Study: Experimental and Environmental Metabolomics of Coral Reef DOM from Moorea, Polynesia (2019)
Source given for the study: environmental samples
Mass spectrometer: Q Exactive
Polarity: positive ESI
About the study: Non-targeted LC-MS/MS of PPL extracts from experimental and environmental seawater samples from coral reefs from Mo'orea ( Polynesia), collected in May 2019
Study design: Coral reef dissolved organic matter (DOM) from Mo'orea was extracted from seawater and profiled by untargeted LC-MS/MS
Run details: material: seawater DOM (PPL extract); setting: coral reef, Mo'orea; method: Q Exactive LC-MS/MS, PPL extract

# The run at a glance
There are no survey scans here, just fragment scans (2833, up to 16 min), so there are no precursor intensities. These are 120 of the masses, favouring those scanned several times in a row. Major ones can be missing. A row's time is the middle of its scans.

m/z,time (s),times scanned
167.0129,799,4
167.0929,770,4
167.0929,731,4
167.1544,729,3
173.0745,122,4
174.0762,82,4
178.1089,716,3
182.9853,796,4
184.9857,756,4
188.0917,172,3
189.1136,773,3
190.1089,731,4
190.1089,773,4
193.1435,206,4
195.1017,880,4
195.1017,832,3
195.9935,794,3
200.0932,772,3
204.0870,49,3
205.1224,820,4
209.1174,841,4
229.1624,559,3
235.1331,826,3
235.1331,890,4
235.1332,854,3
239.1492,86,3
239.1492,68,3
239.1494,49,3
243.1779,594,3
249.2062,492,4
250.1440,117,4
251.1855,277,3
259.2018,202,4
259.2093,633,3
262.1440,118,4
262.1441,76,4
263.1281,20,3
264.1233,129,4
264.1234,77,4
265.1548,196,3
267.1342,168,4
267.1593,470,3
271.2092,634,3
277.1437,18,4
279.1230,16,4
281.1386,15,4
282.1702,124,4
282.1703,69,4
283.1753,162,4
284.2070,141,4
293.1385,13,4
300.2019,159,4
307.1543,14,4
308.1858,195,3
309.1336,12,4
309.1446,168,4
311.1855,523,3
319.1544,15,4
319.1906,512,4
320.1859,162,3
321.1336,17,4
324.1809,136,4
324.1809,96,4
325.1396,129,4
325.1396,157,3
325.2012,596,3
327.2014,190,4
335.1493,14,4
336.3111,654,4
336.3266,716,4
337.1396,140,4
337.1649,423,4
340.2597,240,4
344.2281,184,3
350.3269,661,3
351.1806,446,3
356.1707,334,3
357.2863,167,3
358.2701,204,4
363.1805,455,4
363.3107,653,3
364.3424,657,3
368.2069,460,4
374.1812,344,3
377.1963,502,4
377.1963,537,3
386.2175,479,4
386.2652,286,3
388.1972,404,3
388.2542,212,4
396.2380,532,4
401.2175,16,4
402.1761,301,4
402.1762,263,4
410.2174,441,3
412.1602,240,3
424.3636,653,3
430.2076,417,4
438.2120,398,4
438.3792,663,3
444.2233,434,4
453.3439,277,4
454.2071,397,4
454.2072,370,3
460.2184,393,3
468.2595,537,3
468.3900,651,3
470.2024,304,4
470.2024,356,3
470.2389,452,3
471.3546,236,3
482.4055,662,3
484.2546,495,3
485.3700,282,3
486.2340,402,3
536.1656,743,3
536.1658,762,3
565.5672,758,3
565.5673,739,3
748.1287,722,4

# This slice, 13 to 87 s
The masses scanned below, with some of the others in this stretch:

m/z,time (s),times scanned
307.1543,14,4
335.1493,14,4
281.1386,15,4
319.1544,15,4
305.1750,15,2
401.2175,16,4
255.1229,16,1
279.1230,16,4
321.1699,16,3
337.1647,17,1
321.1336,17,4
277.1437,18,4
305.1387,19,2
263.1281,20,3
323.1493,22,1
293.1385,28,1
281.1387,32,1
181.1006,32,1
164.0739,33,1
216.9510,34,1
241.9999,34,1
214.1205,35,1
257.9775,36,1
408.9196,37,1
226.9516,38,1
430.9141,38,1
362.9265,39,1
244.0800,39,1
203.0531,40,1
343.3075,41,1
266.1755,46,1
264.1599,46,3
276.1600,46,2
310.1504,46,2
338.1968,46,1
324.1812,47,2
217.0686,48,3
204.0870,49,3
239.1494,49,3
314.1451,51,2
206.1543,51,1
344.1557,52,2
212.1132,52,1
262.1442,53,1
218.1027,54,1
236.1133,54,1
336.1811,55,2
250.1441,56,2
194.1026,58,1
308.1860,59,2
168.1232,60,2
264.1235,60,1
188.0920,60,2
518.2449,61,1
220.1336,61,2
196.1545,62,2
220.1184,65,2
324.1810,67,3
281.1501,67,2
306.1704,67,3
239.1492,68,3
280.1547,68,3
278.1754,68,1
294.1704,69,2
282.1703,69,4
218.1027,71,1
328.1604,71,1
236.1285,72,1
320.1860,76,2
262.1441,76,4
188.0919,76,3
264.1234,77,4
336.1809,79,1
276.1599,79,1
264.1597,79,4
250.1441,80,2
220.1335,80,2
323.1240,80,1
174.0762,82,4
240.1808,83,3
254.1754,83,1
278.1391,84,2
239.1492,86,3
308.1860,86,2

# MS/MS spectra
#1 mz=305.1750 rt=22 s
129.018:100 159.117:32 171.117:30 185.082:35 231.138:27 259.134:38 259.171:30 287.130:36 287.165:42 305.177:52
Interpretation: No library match. No confident formula. Precursor loses H2O to 287.165, CH2O2 to 259.171, C6H10O4 to 159.117. Fragments with one fitting formula: 171.117 C13H15+, 159.117 C12H15+, 129.018 C5H5O4+.

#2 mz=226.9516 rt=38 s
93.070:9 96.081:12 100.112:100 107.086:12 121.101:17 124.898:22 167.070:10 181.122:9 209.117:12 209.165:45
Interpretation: Reads as salt cluster ion. A better scan would help confirm this. (p = 0.95)

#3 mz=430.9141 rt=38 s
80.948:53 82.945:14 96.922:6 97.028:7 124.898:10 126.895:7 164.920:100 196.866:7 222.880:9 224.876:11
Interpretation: Reads as salt cluster ion. (p = 0.80)

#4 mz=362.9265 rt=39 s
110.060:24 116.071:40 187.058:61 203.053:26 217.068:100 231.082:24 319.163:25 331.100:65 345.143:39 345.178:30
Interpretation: Reads as salt cluster ion. A better scan would help confirm this. (p = 0.78)

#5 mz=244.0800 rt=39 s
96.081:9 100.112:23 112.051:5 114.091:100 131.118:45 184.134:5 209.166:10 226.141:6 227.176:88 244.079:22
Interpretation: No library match. No confident formula. Fragments with one fitting formula: 114.091 C6H12NO+, 112.051 C4H6N3O+, 96.081 C6H10N+.

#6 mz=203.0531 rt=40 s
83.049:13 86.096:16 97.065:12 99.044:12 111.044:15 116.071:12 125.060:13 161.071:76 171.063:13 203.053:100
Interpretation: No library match. No confident formula. Fragments with one fitting formula: 125.060 C7H9O2+, 111.044 C6H7O2+, 99.044 C5H7O2+.

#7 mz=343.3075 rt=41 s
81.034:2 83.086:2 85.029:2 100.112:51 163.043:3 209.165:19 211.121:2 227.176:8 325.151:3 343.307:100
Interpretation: Tentatively N,N'-bis(6-aminohexyl)hexanediamide, NCCCCCCNC(=O)CCCCC(=O)NCCCCCCN (C18H38N4O2, [M+H]+). (p = 0.55).
Candidates for C18H38N4O2 [M+H]+, with the chance of each: 55% N,N'-bis(6-aminohexyl)hexanediamide, NCCCCCCNC(=O)CCCCC(=O)NCCCCCCN | 45% other
Peak assignments: m/z 81.034 C5H5O+ | m/z 83.086 C6H11+ | m/z 85.029 C4H5O2+ | m/z 100.112 C6H14N+ | m/z 227.176 C12H23N2O2+ | m/z 343.307 C18H39N4O2+ precursor

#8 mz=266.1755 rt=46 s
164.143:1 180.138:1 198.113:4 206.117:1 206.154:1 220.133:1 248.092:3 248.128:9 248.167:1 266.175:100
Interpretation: Ion formula C15H24NO3+; adduct and structure open. A better scan would help confirm this.

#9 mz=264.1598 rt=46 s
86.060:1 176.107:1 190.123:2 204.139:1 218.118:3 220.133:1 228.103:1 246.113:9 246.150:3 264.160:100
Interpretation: Ion formula C15H22NO3+; adduct and structure open. (p = 0.95).
Peak assignments: m/z 86.060 C4H8NO+ | m/z 176.107 C11H14NO+ (C4H8O2 lost) | m/z 190.123 C12H16NO+ (C3H6O2 lost) | m/z 204.139 C13H18NO+ (C2H4O2 lost) | m/z 218.118 C13H16NO2+ (C2H6O lost) | m/z 220.133 C13H18NO2+ (C2H4O lost) | m/z 246.150 C15H20NO2+ (H2O lost) | m/z 264.160 C15H22NO3+ precursor

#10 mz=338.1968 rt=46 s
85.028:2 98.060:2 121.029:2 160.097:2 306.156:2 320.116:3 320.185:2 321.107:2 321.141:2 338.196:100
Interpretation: Ion formula probably C18H28NO5+. A better scan would help confirm this. (p = 0.82).
Candidates for C18H27NO5 [M+H]+, with the chance of each: 17% Propanidid, CCCOC(=O)Cc1ccc(OCC(=O)N(CC)CC)c(OC)c1 | 83% other
Peak assignments: m/z 85.028 C4H5O2+ | m/z 98.060 C5H8NO+ | m/z 121.029 C7H5O2+ | m/z 160.097 C7H14NO3+ | m/z 338.196 C18H28NO5+ precursor

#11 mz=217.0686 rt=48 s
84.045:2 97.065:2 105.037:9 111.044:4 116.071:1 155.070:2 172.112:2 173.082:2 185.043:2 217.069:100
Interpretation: Ion formula probably C7H14NaO6+. A better scan would help confirm this.

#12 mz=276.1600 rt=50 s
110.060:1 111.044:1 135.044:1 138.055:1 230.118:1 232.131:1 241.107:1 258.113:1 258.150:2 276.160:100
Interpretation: Ion C16H22NO3+, likely [M+H]+ of C16H21NO3; structure open. (p = 0.71).
Candidates for C16H21NO3 [M+H]+, with the chance of each: 15% Annotine, CC12CC34C5CCCN3CC=CC4(O)C1CC5OC2=O | 5% Annotinine, CC1CC23C4CCCN2CC2OC2C13C1CC4OC1=O | 5% O=C1CC2=C(CCCN3CCC4=CCC(O)CC423)CO1 | 3% CC1C=C2N3CCC=C4C(=O)CC(C1O)C42C(O)CC3 (in silico) | 72% other
Peak assignments: m/z 110.060 C6H8NO+ | m/z 111.044 C6H7O2+ | m/z 135.044 C8H7O2+ | m/z 138.055 C7H8NO2+ | m/z 230.118 C14H16NO2+ (C2H6O lost) | m/z 276.160 C16H22NO3+ precursor

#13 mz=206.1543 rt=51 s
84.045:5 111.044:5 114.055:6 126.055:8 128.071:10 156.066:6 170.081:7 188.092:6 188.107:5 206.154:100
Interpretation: Ion formula probably C13H20NO+. A better scan would help confirm this.

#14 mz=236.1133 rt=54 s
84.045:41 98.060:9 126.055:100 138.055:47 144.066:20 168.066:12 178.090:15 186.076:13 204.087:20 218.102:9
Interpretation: [M+H]+ of C9H17NO6; probably Methyl 2-acetamido-2-deoxy-glucopyranoside, COC1OC(CO)C(O)C(O)C1NC(C)=O or a near isomer. (p = 0.80).
Candidates for C9H17NO6 [M+H]+, with the chance of each: 28% Methyl 2-acetamido-2-deoxy-glucopyranoside, COC1OC(CO)C(O)C(O)C1NC(C)=O | 4% COC1OC(CO)C(O)C(NC(C)=O)C1O | 3% COC1OC(C(O)CO)C(O)C1NC(C)=O | 65% other
Peak assignments: m/z 84.045 C4H6NO+ | m/z 98.060 C5H8NO+ | m/z 126.055 C6H8NO2+ | m/z 138.055 C7H8NO2+ | m/z 144.066 C6H10NO3+ (C3H8O3 lost) | m/z 168.066 C8H10NO3+ | m/z 186.076 C8H12NO4+ | m/z 204.087 C8H14NO5+ (CH4O lost) | m/z 218.102 C9H16NO5+ (H2O lost)

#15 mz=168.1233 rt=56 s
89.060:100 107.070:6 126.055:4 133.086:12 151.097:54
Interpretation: Likely Triethylene glycol, OCCOCCOCCO (C6H14O4, [M+NH4]+). (p = 0.81). Class: Organooxygen compounds.
Candidates for C6H14O4 [M+NH4]+, with the chance of each: 81% Triethylene glycol, OCCOCCOCCO | 19% other
Peak assignments: m/z 89.060 C4H9O2+ (piece *CCOCCO) | m/z 107.070 C4H11O3+ (piece *OCCOCCO) | m/z 133.086 C6H13O3+ (H2O + NH3 lost) | m/z 151.097 C6H15O4+ (NH3 lost)

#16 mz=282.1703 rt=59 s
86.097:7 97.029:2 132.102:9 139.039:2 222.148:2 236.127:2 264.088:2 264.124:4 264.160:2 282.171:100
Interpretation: Ion formula C15H24NO4+; adduct and structure open. (p = 0.98). Class: Carboxylic acids and derivatives.
Peak assignments: m/z 86.097 C5H12N+ | m/z 97.029 C5H5O2+ | m/z 132.102 C6H14NO2+ | m/z 139.039 C7H7O3+ | m/z 222.148 C13H20NO2+ (C2H4O2 lost) | m/z 264.160 C15H22NO3+ (H2O lost) | m/z 282.171 C15H24NO4+ precursor

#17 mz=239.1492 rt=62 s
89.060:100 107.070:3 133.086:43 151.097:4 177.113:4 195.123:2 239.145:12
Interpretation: Ion formula C10H23O6+; adduct and structure open. (p = 1.00). Class: Organooxygen compounds.
Peak assignments: m/z 89.060 C4H9O2+ | m/z 133.086 C6H13O3+ | m/z 177.113 C8H17O4+ (C2H6O2 lost)

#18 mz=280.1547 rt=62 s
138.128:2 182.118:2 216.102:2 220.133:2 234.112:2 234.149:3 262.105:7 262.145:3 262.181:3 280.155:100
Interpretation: Ion formula probably C15H22NO4+. A better scan would help confirm this. (p = 0.86).
Peak assignments: m/z 138.128 C9H16N+ | m/z 182.118 C10H16NO2+ (C5H6O2 lost) | m/z 216.102 C13H14NO2+ | m/z 220.133 C13H18NO2+ (C2H4O2 lost) | m/z 234.112 C13H16NO3+ (C2H6O lost) | m/z 234.149 C14H20NO2+ (CH2O2 lost) | m/z 280.155 C15H22NO4+ precursor

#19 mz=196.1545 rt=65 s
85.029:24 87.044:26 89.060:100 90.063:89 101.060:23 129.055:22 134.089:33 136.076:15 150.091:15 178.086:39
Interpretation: Ion formula probably C8H22NO4+.

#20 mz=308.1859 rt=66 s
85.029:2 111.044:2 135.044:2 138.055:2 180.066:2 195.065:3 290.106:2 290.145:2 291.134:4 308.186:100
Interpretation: Ion C17H26NO4+, likely [M+H]+ of C17H25NO4; structure open. A better scan would help confirm this. (p = 0.72).
Peak assignments: m/z 85.029 C4H5O2+ | m/z 111.044 C6H7O2+ | m/z 135.044 C8H7O2+ | m/z 138.055 C7H8NO2+ | m/z 180.066 C9H10NO3+ | m/z 195.065 C10H11O4+ | m/z 308.186 C17H26NO4+ precursor

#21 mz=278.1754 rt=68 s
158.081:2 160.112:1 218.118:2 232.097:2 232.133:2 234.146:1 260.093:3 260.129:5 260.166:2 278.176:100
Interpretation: Ion formula probably C16H24NO3+. (p = 0.85).
Peak assignments: m/z 158.081 C7H12NO3+ | m/z 160.112 C11H14N+ | m/z 218.118 C13H16NO2+ (C3H8O lost) | m/z 232.133 C14H18NO2+ (C2H6O lost) | m/z 278.176 C16H24NO3+ precursor

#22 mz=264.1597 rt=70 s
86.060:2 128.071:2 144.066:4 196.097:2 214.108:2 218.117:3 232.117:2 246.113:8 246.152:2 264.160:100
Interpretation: Ion formula probably C15H22NO3+. (p = 0.65).
Peak assignments: m/z 86.060 C4H8NO+ | m/z 128.071 C6H10NO2+ | m/z 144.066 C6H10NO3+ | m/z 196.097 C10H14NO3+ (C5H8 lost) | m/z 218.117 C13H16NO2+ (C2H6O lost) | m/z 264.160 C15H22NO3+ precursor

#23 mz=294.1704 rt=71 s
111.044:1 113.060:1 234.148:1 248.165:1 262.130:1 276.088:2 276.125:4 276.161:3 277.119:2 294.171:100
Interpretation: Ion formula probably C16H24NO4+. (p = 0.81).
Peak assignments: m/z 111.044 C6H7O2+ | m/z 113.060 C6H9O2+ | m/z 234.148 C14H20NO2+ (C2H4O2 lost) | m/z 248.165 C15H22NO2+ (CH2O2 lost) | m/z 276.161 C16H22NO3+ (H2O lost) | m/z 294.171 C16H24NO4+ precursor

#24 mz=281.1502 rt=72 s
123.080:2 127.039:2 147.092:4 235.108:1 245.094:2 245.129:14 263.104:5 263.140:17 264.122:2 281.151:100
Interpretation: Ion formula probably C14H21N2O4+. (p = 0.54).
Peak assignments: m/z 123.080 C8H11O+ | m/z 127.039 C6H7O3+ | m/z 147.092 C9H11N2+ | m/z 235.108 C12H15N2O3+ (C2H6O lost) | m/z 245.129 C14H17N2O2+ (2 H2O lost) | m/z 263.140 C14H19N2O3+ (H2O lost) | m/z 281.151 C14H21N2O4+ precursor

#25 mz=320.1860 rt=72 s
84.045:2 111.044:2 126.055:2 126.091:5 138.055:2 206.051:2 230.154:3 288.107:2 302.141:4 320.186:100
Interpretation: Ion C18H26NO4+, likely [M+H]+ of C18H25NO4; structure open. A better scan would help confirm this. (p = 0.74).
Peak assignments: m/z 84.045 C4H6NO+ | m/z 111.044 C6H7O2+ | m/z 126.055 C6H8NO2+ | m/z 126.091 C7H12NO+ | m/z 138.055 C7H8NO2+ | m/z 230.154 C15H20NO+ (C3H6O3 lost) | m/z 320.186 C18H26NO4+ precursor

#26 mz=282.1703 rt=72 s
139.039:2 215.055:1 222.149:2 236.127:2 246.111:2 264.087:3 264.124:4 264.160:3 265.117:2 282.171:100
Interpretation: Ion formula probably C15H24NO4+. (p = 0.88).
Peak assignments: m/z 139.039 C7H7O3+ | m/z 222.149 C13H20NO2+ (C2H4O2 lost) | m/z 264.160 C15H22NO3+ (H2O lost) | m/z 282.171 C15H24NO4+ precursor

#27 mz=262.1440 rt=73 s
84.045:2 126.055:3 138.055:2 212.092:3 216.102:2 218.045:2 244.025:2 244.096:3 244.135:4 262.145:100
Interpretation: Ion C15H20NO3+, likely [M+H]+ of C15H19NO3; structure open. (p = 0.71).
Peak assignments: m/z 84.045 C4H6NO+ | m/z 126.055 C6H8NO2+ | m/z 138.055 C7H8NO2+ | m/z 216.102 C13H14NO2+ (C2H6O lost) | m/z 262.145 C15H20NO3+ precursor

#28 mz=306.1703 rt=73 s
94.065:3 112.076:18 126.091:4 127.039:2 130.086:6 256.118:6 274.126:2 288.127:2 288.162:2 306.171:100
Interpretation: Ion formula probably C17H24NO4+. (p = 0.69).
Peak assignments: m/z 94.065 C6H8N+ | m/z 112.076 C6H10NO+ | m/z 126.091 C7H12NO+ | m/z 127.039 C6H7O3+ | m/z 130.086 C6H12NO2+ | m/z 306.171 C17H24NO4+ precursor

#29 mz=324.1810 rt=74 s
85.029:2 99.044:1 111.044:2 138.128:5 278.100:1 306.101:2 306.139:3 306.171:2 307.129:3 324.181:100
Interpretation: Ion formula probably C17H26NO5+. A better scan would help confirm this. (p = 0.83).
Peak assignments: m/z 85.029 C4H5O2+ | m/z 99.044 C5H7O2+ | m/z 111.044 C6H7O2+ | m/z 138.128 C9H16N+ | m/z 306.171 C17H24NO4+ (H2O lost) | m/z 324.181 C17H26NO5+ precursor

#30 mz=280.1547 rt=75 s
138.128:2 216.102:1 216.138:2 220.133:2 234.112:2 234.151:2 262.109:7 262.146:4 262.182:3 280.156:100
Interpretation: Ion formula C15H22NO4+; adduct and structure open. A better scan would help confirm this.

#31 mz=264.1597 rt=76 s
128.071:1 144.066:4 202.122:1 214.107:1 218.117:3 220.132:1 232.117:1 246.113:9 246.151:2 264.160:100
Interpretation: Ion formula probably C15H22NO3+. (p = 0.76).
Peak assignments: m/z 128.071 C6H10NO2+ | m/z 144.066 C6H10NO3+ | m/z 202.122 C13H16NO+ (C2H6O2 lost) | m/z 218.117 C13H16NO2+ (C2H6O lost) | m/z 264.160 C15H22NO3+ precursor

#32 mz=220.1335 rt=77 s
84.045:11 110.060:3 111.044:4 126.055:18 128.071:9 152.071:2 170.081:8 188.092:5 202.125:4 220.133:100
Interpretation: Ion C13H18NO2+, likely [M+H]+ of C13H17NO2; structure open. (p = 0.80).
Peak assignments: m/z 84.045 C4H6NO+ | m/z 110.060 C6H8NO+ | m/z 111.044 C6H7O2+ | m/z 126.055 C6H8NO2+ (C7H10 lost) | m/z 128.071 C6H10NO2+ (C7H8 lost) | m/z 152.071 C8H10NO2+ (C5H8 lost) | m/z 220.133 C13H18NO2+ precursor

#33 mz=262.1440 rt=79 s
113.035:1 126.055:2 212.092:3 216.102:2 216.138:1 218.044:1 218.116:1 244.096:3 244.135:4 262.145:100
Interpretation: Ion formula probably C15H20NO3+. (p = 0.75).
Peak assignments: m/z 126.055 C6H8NO2+ | m/z 216.102 C13H14NO2+ (C2H6O lost) | m/z 216.138 C14H18NO+ (CH2O2 lost) | m/z 262.145 C15H20NO3+ precursor

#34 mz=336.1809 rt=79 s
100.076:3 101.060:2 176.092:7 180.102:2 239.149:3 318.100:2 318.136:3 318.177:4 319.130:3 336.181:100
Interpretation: Ion formula probably C18H26NO5+. A better scan would help confirm this. (p = 0.83).
Peak assignments: m/z 100.076 C5H10NO+ | m/z 101.060 C5H9O2+ | m/z 176.092 C7H14NO4+ | m/z 180.102 C10H14NO2+ | m/z 336.181 C18H26NO5+ precursor

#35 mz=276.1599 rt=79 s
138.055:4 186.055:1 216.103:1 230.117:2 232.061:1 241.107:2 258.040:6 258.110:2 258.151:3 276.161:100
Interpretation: Ion formula probably C16H22NO3+.

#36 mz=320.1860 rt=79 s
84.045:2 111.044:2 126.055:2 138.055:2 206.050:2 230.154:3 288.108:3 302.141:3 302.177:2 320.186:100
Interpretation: Ion formula probably C18H26NO4+. This ion alone may not settle the call. (p = 0.53).
Peak assignments: m/z 84.045 C4H6NO+ | m/z 111.044 C6H7O2+ | m/z 126.055 C6H8NO2+ | m/z 138.055 C7H8NO2+ | m/z 230.154 C15H20NO+ (C3H6O3 lost) | m/z 320.186 C18H26NO4+ precursor

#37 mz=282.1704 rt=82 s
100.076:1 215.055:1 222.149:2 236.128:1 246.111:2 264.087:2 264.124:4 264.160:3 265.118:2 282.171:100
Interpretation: Ion formula C15H24NO4+; adduct and structure open. A better scan would help confirm this. (p = 0.97).
Peak assignments: m/z 100.076 C5H10NO+ | m/z 222.149 C13H20NO2+ (C2H4O2 lost) | m/z 236.128 C13H18NO3+ (C2H6O lost) | m/z 264.160 C15H22NO3+ (H2O lost) | m/z 282.171 C15H24NO4+ precursor

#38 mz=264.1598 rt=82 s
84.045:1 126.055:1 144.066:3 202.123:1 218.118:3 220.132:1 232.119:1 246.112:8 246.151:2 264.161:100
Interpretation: Ion formula C15H22NO3+; adduct and structure open. (p = 0.95).
Peak assignments: m/z 84.045 C4H6NO+ | m/z 126.055 C6H8NO2+ | m/z 144.066 C6H10NO3+ | m/z 202.123 C13H16NO+ (C2H6O2 lost) | m/z 218.118 C13H16NO2+ (C2H6O lost) | m/z 220.132 C13H18NO2+ (C2H4O lost) | m/z 264.161 C15H22NO3+ precursor

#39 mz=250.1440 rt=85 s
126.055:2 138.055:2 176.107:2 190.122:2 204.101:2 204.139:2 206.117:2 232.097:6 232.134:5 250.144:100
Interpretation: Ion formula C14H20NO3+; adduct and structure open. (p = 0.99).
Peak assignments: m/z 126.055 C6H8NO2+ | m/z 138.055 C7H8NO2+ | m/z 176.107 C11H14NO+ (C3H6O2 lost) | m/z 204.101 C12H14NO2+ (C2H6O lost) | m/z 204.139 C13H18NO+ (CH2O2 lost) | m/z 206.117 C12H16NO2+ (C2H4O lost) | m/z 232.134 C14H18NO2+ (H2O lost) | m/z 250.144 C14H20NO3+ precursor

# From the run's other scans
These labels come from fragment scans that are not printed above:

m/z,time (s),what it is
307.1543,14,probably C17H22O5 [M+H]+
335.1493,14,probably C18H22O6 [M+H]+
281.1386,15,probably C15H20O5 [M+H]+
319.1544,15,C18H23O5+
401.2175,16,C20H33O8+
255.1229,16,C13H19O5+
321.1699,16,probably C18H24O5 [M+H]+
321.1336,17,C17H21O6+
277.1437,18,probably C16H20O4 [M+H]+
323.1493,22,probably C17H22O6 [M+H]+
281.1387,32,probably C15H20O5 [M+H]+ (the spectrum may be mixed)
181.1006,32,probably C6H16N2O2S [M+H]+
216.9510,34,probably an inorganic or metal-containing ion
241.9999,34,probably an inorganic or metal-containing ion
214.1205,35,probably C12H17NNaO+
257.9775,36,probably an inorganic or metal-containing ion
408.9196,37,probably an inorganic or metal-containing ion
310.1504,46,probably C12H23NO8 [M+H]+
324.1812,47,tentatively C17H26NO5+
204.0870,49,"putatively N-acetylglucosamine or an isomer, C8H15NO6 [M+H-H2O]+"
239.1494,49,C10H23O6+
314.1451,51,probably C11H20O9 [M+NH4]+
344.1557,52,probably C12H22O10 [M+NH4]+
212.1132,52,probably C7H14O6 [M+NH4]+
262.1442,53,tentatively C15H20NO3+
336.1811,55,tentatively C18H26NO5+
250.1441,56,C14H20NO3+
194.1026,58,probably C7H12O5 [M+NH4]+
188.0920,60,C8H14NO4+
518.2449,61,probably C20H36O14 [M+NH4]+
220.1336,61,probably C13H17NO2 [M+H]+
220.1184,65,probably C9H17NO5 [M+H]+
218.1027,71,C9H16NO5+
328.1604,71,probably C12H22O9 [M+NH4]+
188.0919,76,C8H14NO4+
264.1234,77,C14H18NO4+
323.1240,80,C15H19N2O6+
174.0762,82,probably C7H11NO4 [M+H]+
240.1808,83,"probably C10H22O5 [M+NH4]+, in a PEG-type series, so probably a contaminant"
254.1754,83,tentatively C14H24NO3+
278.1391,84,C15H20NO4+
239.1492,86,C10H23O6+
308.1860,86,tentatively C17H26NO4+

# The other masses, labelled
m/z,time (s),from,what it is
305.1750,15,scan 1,unlabelled
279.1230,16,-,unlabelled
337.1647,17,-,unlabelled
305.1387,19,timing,probably [M+H-H2O]+ of the molecule that gives 323.1493 (C17H22O6)
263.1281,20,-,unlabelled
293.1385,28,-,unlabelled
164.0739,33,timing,probably [M+H-NH3]+ of the molecule that gives 181.1006 (C6H16N2O2S)
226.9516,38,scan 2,probably a salt cluster ion
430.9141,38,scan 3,probably a salt cluster ion
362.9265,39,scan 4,probably a salt cluster ion
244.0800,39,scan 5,unlabelled
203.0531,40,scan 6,unlabelled
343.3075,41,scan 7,"tentatively N,N'-bis(6-aminohexyl)hexanediamide, C18H38N4O2 [M+H]+, usually a lab contaminant"
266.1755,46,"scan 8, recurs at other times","probably C15H24NO3+ (perhaps background, or a peak's tail)"
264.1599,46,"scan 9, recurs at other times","C15H22NO3+ (perhaps background, or a peak's tail)"
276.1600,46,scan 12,probably C16H21NO3 [M+H]+
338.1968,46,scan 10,tentatively C18H28NO5+
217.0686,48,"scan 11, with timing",probably [M+Na]+ of the molecule that gives 212.1132 (C7H14O6)
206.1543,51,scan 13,tentatively C13H20NO+
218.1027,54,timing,probably [M+H-H2O]+ of the molecule that gives 236.1133 (likely Methyl 2-acetamido-2-deoxy-glucopyranoside or an isomer)
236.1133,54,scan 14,"likely Methyl 2-acetamido-2-deoxy-glucopyranoside or an isomer, C9H17NO6 [M+H]+"
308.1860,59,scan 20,probably C17H25NO4 [M+H]+
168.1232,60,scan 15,"likely Triethylene glycol, C6H14O4 [M+NH4]+, usually a lab contaminant"
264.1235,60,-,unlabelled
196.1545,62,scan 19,"tentatively C8H22NO4+, in a PEG-type series, so probably a contaminant"
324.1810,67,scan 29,tentatively C17H26NO5+
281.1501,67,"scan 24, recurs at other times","tentatively C14H21N2O4+ (perhaps background, or a peak's tail)"
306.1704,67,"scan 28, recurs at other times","tentatively C17H24NO4+ (perhaps background, or a peak's tail)"
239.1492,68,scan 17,C10H23O6+
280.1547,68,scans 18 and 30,tentatively C15H22NO4+
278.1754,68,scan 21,tentatively C16H24NO3+
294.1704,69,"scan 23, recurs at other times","tentatively C16H24NO4+ (perhaps background, or a peak's tail)"
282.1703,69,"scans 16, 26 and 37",C15H24NO4+
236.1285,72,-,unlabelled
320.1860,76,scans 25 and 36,probably C18H25NO4 [M+H]+
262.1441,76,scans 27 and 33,probably C15H19NO3 [M+H]+
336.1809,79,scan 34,tentatively C18H26NO5+
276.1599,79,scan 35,tentatively C16H22NO3+
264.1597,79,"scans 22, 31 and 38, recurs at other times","tentatively C15H22NO3+ (perhaps background, or a peak's tail)"
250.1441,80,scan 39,C14H20NO3+
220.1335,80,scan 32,probably C13H17NO2 [M+H]+

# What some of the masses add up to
- At 22 s, 2 masses probably come from one molecule, C17H22O6: 323.1493 [M+H]+ and 305.1387 [M+H-H2O]+.
- At 32 s, 2 masses probably come from one molecule, C6H16N2O2S: 181.1006 [M+H]+ and 164.0739 [M+H-NH3]+.
- At 52 s, 2 masses probably come from one molecule, C7H14O6: 212.1132 [M+NH4]+ and 217.0686 [M+Na]+.
- At 54 s, 2 masses probably come from one molecule, likely Methyl 2-acetamido-2-deoxy-glucopyranoside or an isomer (C9H17NO6): 236.1133 [M+H]+ and 218.1027 [M+H-H2O]+.